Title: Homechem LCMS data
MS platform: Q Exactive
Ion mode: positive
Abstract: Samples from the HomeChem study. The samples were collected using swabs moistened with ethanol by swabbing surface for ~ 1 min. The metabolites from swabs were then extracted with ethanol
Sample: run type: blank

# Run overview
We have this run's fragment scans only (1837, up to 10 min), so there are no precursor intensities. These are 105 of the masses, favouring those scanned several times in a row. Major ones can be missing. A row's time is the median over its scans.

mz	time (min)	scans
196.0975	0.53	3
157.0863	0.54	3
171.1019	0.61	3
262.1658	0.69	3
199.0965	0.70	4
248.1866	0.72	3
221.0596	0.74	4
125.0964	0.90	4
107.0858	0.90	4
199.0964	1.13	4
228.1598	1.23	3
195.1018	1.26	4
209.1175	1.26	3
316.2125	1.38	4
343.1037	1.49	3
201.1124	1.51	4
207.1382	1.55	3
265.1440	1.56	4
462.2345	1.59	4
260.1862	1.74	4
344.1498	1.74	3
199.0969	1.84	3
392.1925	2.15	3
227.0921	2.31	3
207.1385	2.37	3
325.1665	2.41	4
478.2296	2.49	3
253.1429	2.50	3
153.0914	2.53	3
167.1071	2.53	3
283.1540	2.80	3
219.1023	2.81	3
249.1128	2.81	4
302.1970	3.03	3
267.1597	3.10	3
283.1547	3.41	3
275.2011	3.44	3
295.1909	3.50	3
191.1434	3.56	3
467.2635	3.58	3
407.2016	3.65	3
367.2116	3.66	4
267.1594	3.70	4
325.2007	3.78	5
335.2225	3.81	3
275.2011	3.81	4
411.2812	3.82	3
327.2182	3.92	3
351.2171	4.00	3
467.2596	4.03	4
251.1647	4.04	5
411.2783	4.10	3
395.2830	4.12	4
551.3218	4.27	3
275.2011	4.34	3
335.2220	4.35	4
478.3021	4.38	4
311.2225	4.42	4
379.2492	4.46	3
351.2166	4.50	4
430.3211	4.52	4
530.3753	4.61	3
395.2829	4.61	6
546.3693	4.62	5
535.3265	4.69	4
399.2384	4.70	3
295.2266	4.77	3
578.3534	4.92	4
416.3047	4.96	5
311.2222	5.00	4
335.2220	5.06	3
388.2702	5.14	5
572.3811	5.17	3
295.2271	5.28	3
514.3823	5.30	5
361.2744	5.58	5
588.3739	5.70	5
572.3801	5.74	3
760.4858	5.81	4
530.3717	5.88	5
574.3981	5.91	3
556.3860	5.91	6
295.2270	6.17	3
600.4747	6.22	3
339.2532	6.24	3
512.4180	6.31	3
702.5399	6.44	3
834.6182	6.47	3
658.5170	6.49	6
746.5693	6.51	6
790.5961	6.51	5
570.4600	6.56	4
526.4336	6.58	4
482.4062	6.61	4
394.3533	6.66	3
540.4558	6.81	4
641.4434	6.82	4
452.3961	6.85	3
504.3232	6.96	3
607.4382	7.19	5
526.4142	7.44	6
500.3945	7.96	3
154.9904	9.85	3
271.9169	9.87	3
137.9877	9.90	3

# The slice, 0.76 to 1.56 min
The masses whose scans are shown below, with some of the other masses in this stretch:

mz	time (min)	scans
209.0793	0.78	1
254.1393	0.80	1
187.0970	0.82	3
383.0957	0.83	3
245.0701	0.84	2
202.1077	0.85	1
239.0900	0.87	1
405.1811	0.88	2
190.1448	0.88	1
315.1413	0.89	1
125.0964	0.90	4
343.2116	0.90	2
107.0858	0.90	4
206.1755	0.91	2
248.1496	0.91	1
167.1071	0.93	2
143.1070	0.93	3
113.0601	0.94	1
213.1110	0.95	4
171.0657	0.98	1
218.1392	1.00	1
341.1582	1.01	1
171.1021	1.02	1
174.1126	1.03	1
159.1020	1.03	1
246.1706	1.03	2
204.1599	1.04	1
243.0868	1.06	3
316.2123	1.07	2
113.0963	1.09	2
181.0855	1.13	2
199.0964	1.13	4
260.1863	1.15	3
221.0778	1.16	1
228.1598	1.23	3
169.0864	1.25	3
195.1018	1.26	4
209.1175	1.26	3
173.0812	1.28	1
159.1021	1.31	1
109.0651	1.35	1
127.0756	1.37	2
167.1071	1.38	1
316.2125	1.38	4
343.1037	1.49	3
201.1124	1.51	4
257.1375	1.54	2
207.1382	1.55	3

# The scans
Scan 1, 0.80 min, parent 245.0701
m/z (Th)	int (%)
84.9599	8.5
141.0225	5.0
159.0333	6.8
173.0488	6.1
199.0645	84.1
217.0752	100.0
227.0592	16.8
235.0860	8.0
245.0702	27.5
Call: Reads as metal adduct ion. (p = 0.85)

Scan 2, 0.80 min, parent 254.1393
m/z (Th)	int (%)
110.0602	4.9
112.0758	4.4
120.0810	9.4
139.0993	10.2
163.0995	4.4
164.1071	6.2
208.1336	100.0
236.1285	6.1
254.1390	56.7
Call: Likely formula C13H19NO4 ([M+H]+, ion C13H20NO4+). (p = 0.96). Likely class: Carboxylic acids and derivatives.
Peak assignments:
- 254.1390 C13H20NO4+ (precursor)
- 236.1285 C13H18NO3+
- 208.1336 C12H18NO2+
- 164.1071 C10H14NO+
- 120.0810 C8H10N+
- 112.0758 C6H10NO+
- 110.0602 C6H8NO+
Ranked candidates for C13H19NO4 [M+H]+:
- 2-[bis(2-hydroxyethyl)amino]-3-phenylpropanoic acid, O=C(O)C(Cc1ccccc1)N(CCO)CCO, p=0.39
- not listed, p=0.61

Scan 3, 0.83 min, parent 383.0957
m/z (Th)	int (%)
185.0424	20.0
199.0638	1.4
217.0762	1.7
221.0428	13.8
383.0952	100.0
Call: Likely formula C15H20O10 ([M+Na]+, ion C15H20NaO10+). (p = 0.99).
Peak assignments:
- 383.0952 C15H20NaO10+ (precursor)
- 221.0428 C9H10NaO5+
- 185.0424 C6H10NaO5+
Ranked candidates for C15H20O10 [M+Na]+:
- Benzoic acid + 1O, 2MeO, O-Hex, COc1cc(C(=O)OC2OC(CO)C(O)C(O)C2O)cc(OC)c1O, p=0.04
- Glucosyringic acid, COc1cc(C(=O)O)cc(OC)c1OC1OC(CO)C(O)C(O)C1O, p=0.04
- COc1cc(C(=O)OC2OC(CO)C(O)C(O)C2O)cc(O)c1OC, p=0.03
- not listed, p=0.89

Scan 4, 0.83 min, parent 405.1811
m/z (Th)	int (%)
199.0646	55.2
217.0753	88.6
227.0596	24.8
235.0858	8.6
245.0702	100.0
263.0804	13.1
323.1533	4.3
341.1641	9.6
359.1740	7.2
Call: Formula candidates: C16H29N4O6S+ 0.33; C15H35O8P2+ 0.11.

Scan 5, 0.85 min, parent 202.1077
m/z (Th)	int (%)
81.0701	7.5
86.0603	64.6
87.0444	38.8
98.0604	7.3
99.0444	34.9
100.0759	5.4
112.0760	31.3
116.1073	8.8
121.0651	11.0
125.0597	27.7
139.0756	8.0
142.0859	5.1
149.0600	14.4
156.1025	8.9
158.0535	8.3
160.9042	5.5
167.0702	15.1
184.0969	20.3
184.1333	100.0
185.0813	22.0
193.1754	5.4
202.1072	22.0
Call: Best ion formula, uncertain: C9H16NO4+. (p = 0.83).
Peak assignments:
- 202.1072 C9H16NO4+ (precursor)
- 185.0813 C9H13O4+
- 184.0969 C9H14NO3+
- 167.0702 C9H11O3+
- 156.1025 C8H14NO2+
- 149.0600 C9H9O2+
- 142.0859 C7H12NO2+
- 139.0756 C8H11O2+
- 125.0597 C7H9O2+
- 121.0651 C8H9O+
- 116.1073 C6H14NO+
- 112.0760 C6H10NO+
- 100.0759 C5H10NO+
- 99.0444 C5H7O2+
- 98.0604 C5H8NO+
- 87.0444 C4H7O2+
- 86.0603 C4H8NO+
- 81.0701 C6H9+

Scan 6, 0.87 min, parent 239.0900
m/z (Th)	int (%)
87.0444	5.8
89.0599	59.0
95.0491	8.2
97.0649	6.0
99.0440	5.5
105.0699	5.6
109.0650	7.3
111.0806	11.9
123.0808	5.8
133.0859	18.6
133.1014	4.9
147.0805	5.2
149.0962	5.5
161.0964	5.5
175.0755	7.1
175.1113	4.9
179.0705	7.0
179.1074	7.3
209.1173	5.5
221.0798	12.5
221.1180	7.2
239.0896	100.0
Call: Likely formula C10H16O5 ([M+Na]+, ion C10H16NaO5+). (p = 0.88).
Peak assignments:
- 239.0896 C10H16NaO5+ (precursor)
- 221.0798 C10H14NaO4+
- 179.0705 C10H11O3+
- 147.0805 C10H11O+
- 111.0806 C7H11O+
- 109.0650 C7H9O+
- 105.0699 C8H9+
- 99.0440 C5H7O2+
- 97.0649 C6H9O+
- 95.0491 C6H7O+
- 89.0599 C4H9O2+
- 87.0444 C4H7O2+

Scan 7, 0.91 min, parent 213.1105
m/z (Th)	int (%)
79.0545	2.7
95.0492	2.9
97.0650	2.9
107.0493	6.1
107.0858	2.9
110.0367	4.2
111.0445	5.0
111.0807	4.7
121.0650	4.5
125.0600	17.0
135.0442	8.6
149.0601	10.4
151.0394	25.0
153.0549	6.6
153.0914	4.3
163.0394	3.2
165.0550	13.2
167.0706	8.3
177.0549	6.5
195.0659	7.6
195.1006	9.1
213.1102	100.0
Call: Best ion formula, uncertain: C9H18NaO4+. A better scan would help confirm this.

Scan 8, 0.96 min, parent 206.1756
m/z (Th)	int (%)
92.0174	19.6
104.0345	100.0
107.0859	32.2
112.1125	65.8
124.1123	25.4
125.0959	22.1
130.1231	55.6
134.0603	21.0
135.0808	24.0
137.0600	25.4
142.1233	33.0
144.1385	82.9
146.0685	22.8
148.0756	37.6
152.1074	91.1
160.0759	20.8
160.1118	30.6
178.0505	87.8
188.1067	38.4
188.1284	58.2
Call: Best ion formula, uncertain: C10H24NO3+.

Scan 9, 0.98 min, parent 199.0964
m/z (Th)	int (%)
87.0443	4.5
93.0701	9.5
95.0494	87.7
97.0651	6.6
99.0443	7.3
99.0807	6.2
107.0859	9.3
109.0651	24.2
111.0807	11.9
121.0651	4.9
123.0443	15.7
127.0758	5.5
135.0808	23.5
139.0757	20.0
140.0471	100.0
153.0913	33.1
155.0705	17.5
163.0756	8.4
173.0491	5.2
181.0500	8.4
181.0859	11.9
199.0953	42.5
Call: Likely formula C10H14O4 ([M+H]+, ion C10H15O4+). A better scan would help confirm this. (p = 0.78).
Peak assignments:
- 199.0953 C10H15O4+ (precursor)
- 181.0859 C10H13O3+
- 163.0756 C10H11O2+
- 155.0705 C8H11O3+
- 153.0913 C9H13O2+
- 140.0471 C7H8O3+•
- 139.0757 C8H11O2+
- 127.0758 C7H11O2+
- 123.0443 C7H7O2+
- 121.0651 C8H9O+
- 111.0807 C7H11O+
- 109.0651 C7H9O+
- 107.0859 C8H11+
- 99.0807 C6H11O+
- 99.0443 C5H7O2+
- 97.0651 C6H9O+
- 95.0494 C6H7O+
- 93.0701 C7H9+
- 87.0443 C4H7O2+

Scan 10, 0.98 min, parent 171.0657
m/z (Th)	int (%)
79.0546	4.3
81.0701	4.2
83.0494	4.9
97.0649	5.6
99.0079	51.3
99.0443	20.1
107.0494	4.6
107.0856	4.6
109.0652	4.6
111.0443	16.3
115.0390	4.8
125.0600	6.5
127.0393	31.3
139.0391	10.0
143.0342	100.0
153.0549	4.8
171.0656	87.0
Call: The ion is C8H11O4+. (p = 0.99).
Peak assignments:
- 171.0656 C8H11O4+ (precursor)
- 153.0549 C8H9O3+
- 143.0342 C6H7O4+
- 139.0391 C7H7O3+
- 127.0393 C6H7O3+
- 125.0600 C7H9O2+
- 115.0390 C5H7O3+
- 111.0443 C6H7O2+
- 109.0652 C7H9O+
- 107.0494 C7H7O+
- 99.0443 C5H7O2+
- 99.0079 C4H3O3+
- 97.0649 C6H9O+
- 83.0494 C5H7O+
- 81.0701 C6H9+
- 79.0546 C6H7+

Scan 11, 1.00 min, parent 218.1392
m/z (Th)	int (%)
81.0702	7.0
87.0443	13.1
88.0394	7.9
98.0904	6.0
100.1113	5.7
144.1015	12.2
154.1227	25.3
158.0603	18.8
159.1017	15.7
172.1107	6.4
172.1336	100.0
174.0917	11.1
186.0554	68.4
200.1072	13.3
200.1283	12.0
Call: The ion is C10H20NO4+. (p = 1.00). Likely class: Carboxylic acids and derivatives.
Peak assignments:
- 200.1283 C10H18NO3+
- 172.1336 C9H18NO2+
- 159.1017 C8H15O3+
- 154.1227 C9H16NO+
- 144.1015 C7H14NO2+
- 100.1113 C6H14N+
- 88.0394 C3H6NO2+
- 87.0443 C4H7O2+
- 81.0702 C6H9+

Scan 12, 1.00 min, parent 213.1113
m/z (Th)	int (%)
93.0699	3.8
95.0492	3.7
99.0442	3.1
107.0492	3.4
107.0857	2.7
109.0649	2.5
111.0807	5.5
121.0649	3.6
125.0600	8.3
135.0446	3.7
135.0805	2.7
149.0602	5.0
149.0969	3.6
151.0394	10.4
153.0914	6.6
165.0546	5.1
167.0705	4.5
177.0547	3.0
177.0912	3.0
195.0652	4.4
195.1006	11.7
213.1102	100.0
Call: Losses from the precursor: H2O to 195.1006, 2 H2O to 177.0912, C2H6O to 167.0705. Fragments with one fitting formula: 125.0600 C7H9O2+, 111.0807 C7H11O+, 109.0649 C7H9O+, 107.0857 C8H11+, 93.0699 C7H9+.

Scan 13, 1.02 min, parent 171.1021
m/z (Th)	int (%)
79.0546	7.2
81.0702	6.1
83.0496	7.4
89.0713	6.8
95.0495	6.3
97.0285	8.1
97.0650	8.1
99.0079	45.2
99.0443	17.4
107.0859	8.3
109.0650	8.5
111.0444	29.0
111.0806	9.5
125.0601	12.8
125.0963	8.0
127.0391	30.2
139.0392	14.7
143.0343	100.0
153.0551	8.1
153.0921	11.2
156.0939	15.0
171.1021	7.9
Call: Likely formula C9H14O3 ([M+H]+, ion C9H15O3+). (p = 0.82).
Peak assignments:
- 171.1021 C9H15O3+ (precursor)
- 153.0921 C9H13O2+
- 127.0391 C6H7O3+
- 125.0601 C7H9O2+
- 111.0806 C7H11O+
- 111.0444 C6H7O2+
- 109.0650 C7H9O+
- 107.0859 C8H11+
- 99.0443 C5H7O2+
- 99.0079 C4H3O3+
- 97.0650 C6H9O+
- 97.0285 C5H5O2+
- 95.0495 C6H7O+
- 83.0496 C5H7O+
- 81.0702 C6H9+
- 79.0546 C6H7+
Ranked candidates for C9H14O3 [M+H]+:
- 4-hydroxybut-2-enyl 2-methylbut-2-enoate, CC=C(C)C(=O)OCC=CCO, p=0.16
- 4-hydroxybut-2-enyl 3-methylbut-2-enoate, CC(C)=CC(=O)OCC=CCO, p=0.07
- 2-(Diethoxymethyl)furan, CCOC(OCC)c1ccco1, p=0.04
- not listed, p=0.73

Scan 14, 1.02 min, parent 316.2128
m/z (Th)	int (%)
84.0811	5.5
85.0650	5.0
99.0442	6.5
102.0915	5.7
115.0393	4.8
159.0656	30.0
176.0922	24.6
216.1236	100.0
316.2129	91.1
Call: [M+H]+ of C16H29NO5; best candidate, uncertain: COC(=O)CCC(=O)OCCN1C(C)(C)CC(O)CC1(C)C. (p = 0.66).
Peak assignments:
- 316.2129 C16H30NO5+ (precursor)
- 216.1236 C10H18NO4+
- 176.0922 C7H14NO4+
- 159.0656 C7H11O4+
- 115.0393 C5H7O3+
- 102.0915 C5H12NO+
- 99.0442 C5H7O2+
- 85.0650 C5H9O+
- 84.0811 C5H10N+
Ranked candidates for C16H29NO5 [M+H]+:
- COC(=O)CCC(=O)OCCN1C(C)(C)CC(O)CC1(C)C, p=0.66
- C=C(CC(=O)OC)OOCCN1C(C)(C)CC(O)CC1(C)C, p=0.06
- COC(=O)CCC(=O)OCCN1C(C)(C)CCC(O)C1(C)C, p=0.03
- not listed, p=0.25

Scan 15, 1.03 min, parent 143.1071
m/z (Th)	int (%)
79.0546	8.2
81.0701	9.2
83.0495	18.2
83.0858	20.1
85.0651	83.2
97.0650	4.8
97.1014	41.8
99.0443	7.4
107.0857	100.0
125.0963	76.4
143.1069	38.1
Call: The ion is C8H15O2+. (p = 1.00).
Peak assignments:
- 143.1069 C8H15O2+ (precursor)
- 107.0857 C8H11+
- 99.0443 C5H7O2+
- 97.1014 C7H13+
- 97.0650 C6H9O+
- 85.0651 C5H9O+
- 83.0858 C6H11+
- 83.0495 C5H7O+
- 81.0701 C6H9+
- 79.0546 C6H7+

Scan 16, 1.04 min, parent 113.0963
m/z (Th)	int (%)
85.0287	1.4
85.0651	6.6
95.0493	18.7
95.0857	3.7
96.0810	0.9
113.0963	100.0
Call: Likely formula C7H12O ([M+H]+, ion C7H13O+).

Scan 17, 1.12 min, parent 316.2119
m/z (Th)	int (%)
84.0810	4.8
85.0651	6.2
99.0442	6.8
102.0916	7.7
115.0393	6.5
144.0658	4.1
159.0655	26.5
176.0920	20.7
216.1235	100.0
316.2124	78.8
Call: [M+H]+ of C16H29NO5; best candidate, uncertain: COC(=O)CCC(=O)OCCN1C(C)(C)CC(O)CC1(C)C. (p = 0.66).
Peak assignments:
- 316.2124 C16H30NO5+ (precursor)
- 216.1235 C10H18NO4+
- 176.0920 C7H14NO4+
- 159.0655 C7H11O4+
- 144.0658 C6H10NO3+
- 115.0393 C5H7O3+
- 102.0916 C5H12NO+
- 99.0442 C5H7O2+
- 85.0651 C5H9O+
- 84.0810 C5H10N+
Ranked candidates for C16H29NO5 [M+H]+:
- COC(=O)CCC(=O)OCCN1C(C)(C)CC(O)CC1(C)C, p=0.66
- C=C(CC(=O)OC)OOCCN1C(C)(C)CC(O)CC1(C)C, p=0.06
- COC(=O)CCC(=O)OCCN1C(C)(C)CCC(O)C1(C)C, p=0.03
- not listed, p=0.25

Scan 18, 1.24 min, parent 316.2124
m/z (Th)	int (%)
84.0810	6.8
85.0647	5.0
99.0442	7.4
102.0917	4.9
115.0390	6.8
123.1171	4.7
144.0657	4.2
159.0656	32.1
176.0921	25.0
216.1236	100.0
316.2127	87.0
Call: [M+H]+ of C16H29NO5; best candidate, uncertain: COC(=O)CCC(=O)OCCN1C(C)(C)CC(O)CC1(C)C. (p = 0.66).
Peak assignments:
- 316.2127 C16H30NO5+ (precursor)
- 216.1236 C10H18NO4+
- 176.0921 C7H14NO4+
- 159.0656 C7H11O4+
- 144.0657 C6H10NO3+
- 123.1171 C9H15+
- 115.0390 C5H7O3+
- 102.0917 C5H12NO+
- 99.0442 C5H7O2+
- 85.0647 C5H9O+
- 84.0810 C5H10N+
Ranked candidates for C16H29NO5 [M+H]+:
- COC(=O)CCC(=O)OCCN1C(C)(C)CC(O)CC1(C)C, p=0.66
- C=C(CC(=O)OC)OOCCN1C(C)(C)CC(O)CC1(C)C, p=0.06
- COC(=O)CCC(=O)OCCN1C(C)(C)CCC(O)C1(C)C, p=0.03
- not listed, p=0.25

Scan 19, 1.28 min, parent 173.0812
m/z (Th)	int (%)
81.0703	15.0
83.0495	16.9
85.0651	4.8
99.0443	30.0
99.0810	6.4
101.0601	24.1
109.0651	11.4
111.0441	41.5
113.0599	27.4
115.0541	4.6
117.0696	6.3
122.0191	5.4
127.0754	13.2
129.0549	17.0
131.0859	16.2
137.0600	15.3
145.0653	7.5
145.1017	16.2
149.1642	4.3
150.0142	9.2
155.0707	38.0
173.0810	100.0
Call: The ion is C8H13O4+. (p = 1.00).
Peak assignments:
- 173.0810 C8H13O4+ (precursor)
- 155.0707 C8H11O3+
- 137.0600 C8H9O2+
- 129.0549 C6H9O3+
- 127.0754 C7H11O2+
- 113.0599 C6H9O2+
- 111.0441 C6H7O2+
- 109.0651 C7H9O+
- 101.0601 C5H9O2+
- 99.0810 C6H11O+
- 99.0443 C5H7O2+
- 85.0651 C5H9O+
- 83.0495 C5H7O+
- 81.0703 C6H9+

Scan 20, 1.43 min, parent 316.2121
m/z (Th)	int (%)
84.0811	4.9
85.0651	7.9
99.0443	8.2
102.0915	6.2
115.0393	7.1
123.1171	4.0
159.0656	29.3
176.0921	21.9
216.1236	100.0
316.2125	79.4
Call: [M+H]+ of C16H29NO5; best candidate, uncertain: COC(=O)CCC(=O)OCCN1C(C)(C)CC(O)CC1(C)C. (p = 0.66).
Peak assignments:
- 316.2125 C16H30NO5+ (precursor)
- 216.1236 C10H18NO4+
- 176.0921 C7H14NO4+
- 159.0656 C7H11O4+
- 123.1171 C9H15+
- 115.0393 C5H7O3+
- 102.0915 C5H12NO+
- 99.0443 C5H7O2+
- 85.0651 C5H9O+
- 84.0811 C5H10N+
Ranked candidates for C16H29NO5 [M+H]+:
- COC(=O)CCC(=O)OCCN1C(C)(C)CC(O)CC1(C)C, p=0.66
- C=C(CC(=O)OC)OOCCN1C(C)(C)CC(O)CC1(C)C, p=0.06
- COC(=O)CCC(=O)OCCN1C(C)(C)CCC(O)C1(C)C, p=0.03
- not listed, p=0.25

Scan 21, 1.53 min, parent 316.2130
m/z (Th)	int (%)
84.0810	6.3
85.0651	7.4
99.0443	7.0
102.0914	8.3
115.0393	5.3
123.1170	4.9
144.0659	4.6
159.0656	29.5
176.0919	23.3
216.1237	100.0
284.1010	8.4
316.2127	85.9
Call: [M+H]+ of C16H29NO5; best candidate, uncertain: COC(=O)CCC(=O)OCCN1C(C)(C)CC(O)CC1(C)C. (p = 0.65).
Peak assignments:
- 316.2127 C16H30NO5+ (precursor)
- 216.1237 C10H18NO4+
- 176.0919 C7H14NO4+
- 159.0656 C7H11O4+
- 144.0659 C6H10NO3+
- 123.1170 C9H15+
- 115.0393 C5H7O3+
- 102.0914 C5H12NO+
- 99.0443 C5H7O2+
- 85.0651 C5H9O+
- 84.0810 C5H10N+
Ranked candidates for C16H29NO5 [M+H]+:
- COC(=O)CCC(=O)OCCN1C(C)(C)CC(O)CC1(C)C, p=0.65
- C=C(CC(=O)OC)OOCCN1C(C)(C)CC(O)CC1(C)C, p=0.06
- COC(=O)CCC(=O)OCCN1C(C)(C)CCC(O)C1(C)C, p=0.03
- not listed, p=0.26

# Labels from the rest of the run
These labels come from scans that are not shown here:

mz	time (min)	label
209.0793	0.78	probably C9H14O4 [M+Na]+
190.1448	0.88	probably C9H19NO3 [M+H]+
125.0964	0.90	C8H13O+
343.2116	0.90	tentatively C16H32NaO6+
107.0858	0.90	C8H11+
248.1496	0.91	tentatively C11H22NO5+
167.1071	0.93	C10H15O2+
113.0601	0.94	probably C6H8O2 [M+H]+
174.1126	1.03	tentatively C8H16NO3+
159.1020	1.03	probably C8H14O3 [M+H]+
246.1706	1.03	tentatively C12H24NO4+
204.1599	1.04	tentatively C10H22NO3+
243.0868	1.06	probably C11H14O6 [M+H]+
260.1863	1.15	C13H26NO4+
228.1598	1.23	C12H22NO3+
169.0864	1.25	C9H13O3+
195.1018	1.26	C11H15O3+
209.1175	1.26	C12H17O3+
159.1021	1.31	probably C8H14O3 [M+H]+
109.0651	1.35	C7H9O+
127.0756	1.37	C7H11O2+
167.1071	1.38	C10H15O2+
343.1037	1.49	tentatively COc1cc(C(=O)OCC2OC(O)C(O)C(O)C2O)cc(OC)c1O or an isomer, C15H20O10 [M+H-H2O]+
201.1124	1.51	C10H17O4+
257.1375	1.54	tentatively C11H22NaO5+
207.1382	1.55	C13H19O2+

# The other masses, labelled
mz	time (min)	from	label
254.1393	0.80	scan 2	probably C13H19NO4 [M+H]+
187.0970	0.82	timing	probably [M+H]+ of the molecule that gives 209.0793 (C9H14O4)
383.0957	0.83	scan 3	probably C15H20O10 [M+Na]+
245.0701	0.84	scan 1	probably a metal adduct ion
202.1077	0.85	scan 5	tentatively C9H16NO4+
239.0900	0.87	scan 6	probably C10H16O5 [M+Na]+
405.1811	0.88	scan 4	unassigned
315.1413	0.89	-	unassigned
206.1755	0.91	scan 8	tentatively C10H24NO3+
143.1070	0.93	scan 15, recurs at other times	C8H15O2+ (perhaps background, or a peak's tail)
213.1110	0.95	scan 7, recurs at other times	tentatively C9H18NaO4+ (perhaps background, or a peak's tail)
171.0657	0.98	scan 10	C8H11O4+
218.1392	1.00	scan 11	C10H20NO4+
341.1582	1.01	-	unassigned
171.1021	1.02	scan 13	probably C9H14O3 [M+H]+
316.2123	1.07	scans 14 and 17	tentatively COC(=O)CCC(=O)OCCN1C(C)(C)CC(O)CC1(C)C, C16H29NO5 [M+H]+, usually a lab contaminant
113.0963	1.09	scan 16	probably C7H12O [M+H]+
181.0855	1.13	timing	probably [M+H-H2O]+ of the molecule that gives 199.0964 (C10H14O4)
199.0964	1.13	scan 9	probably C10H14O4 [M+H]+
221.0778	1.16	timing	probably [M+Na]+ of the molecule that gives 199.0964 (C10H14O4)
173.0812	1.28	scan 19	C8H13O4+
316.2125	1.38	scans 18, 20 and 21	tentatively COC(=O)CCC(=O)OCCN1C(C)(C)CC(O)CC1(C)C, C16H29NO5 [M+H]+, usually a lab contaminant

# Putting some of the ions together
- At 0.78 min, 2 masses probably come from one molecule, C9H14O4: 209.0793 [M+Na]+ and 187.0970 [M+H]+.
- At 1.13 min, 3 masses probably come from one molecule, C10H14O4: 199.0964 [M+H]+, 221.0778 [M+Na]+ and 181.0855 [M+H-H2O]+.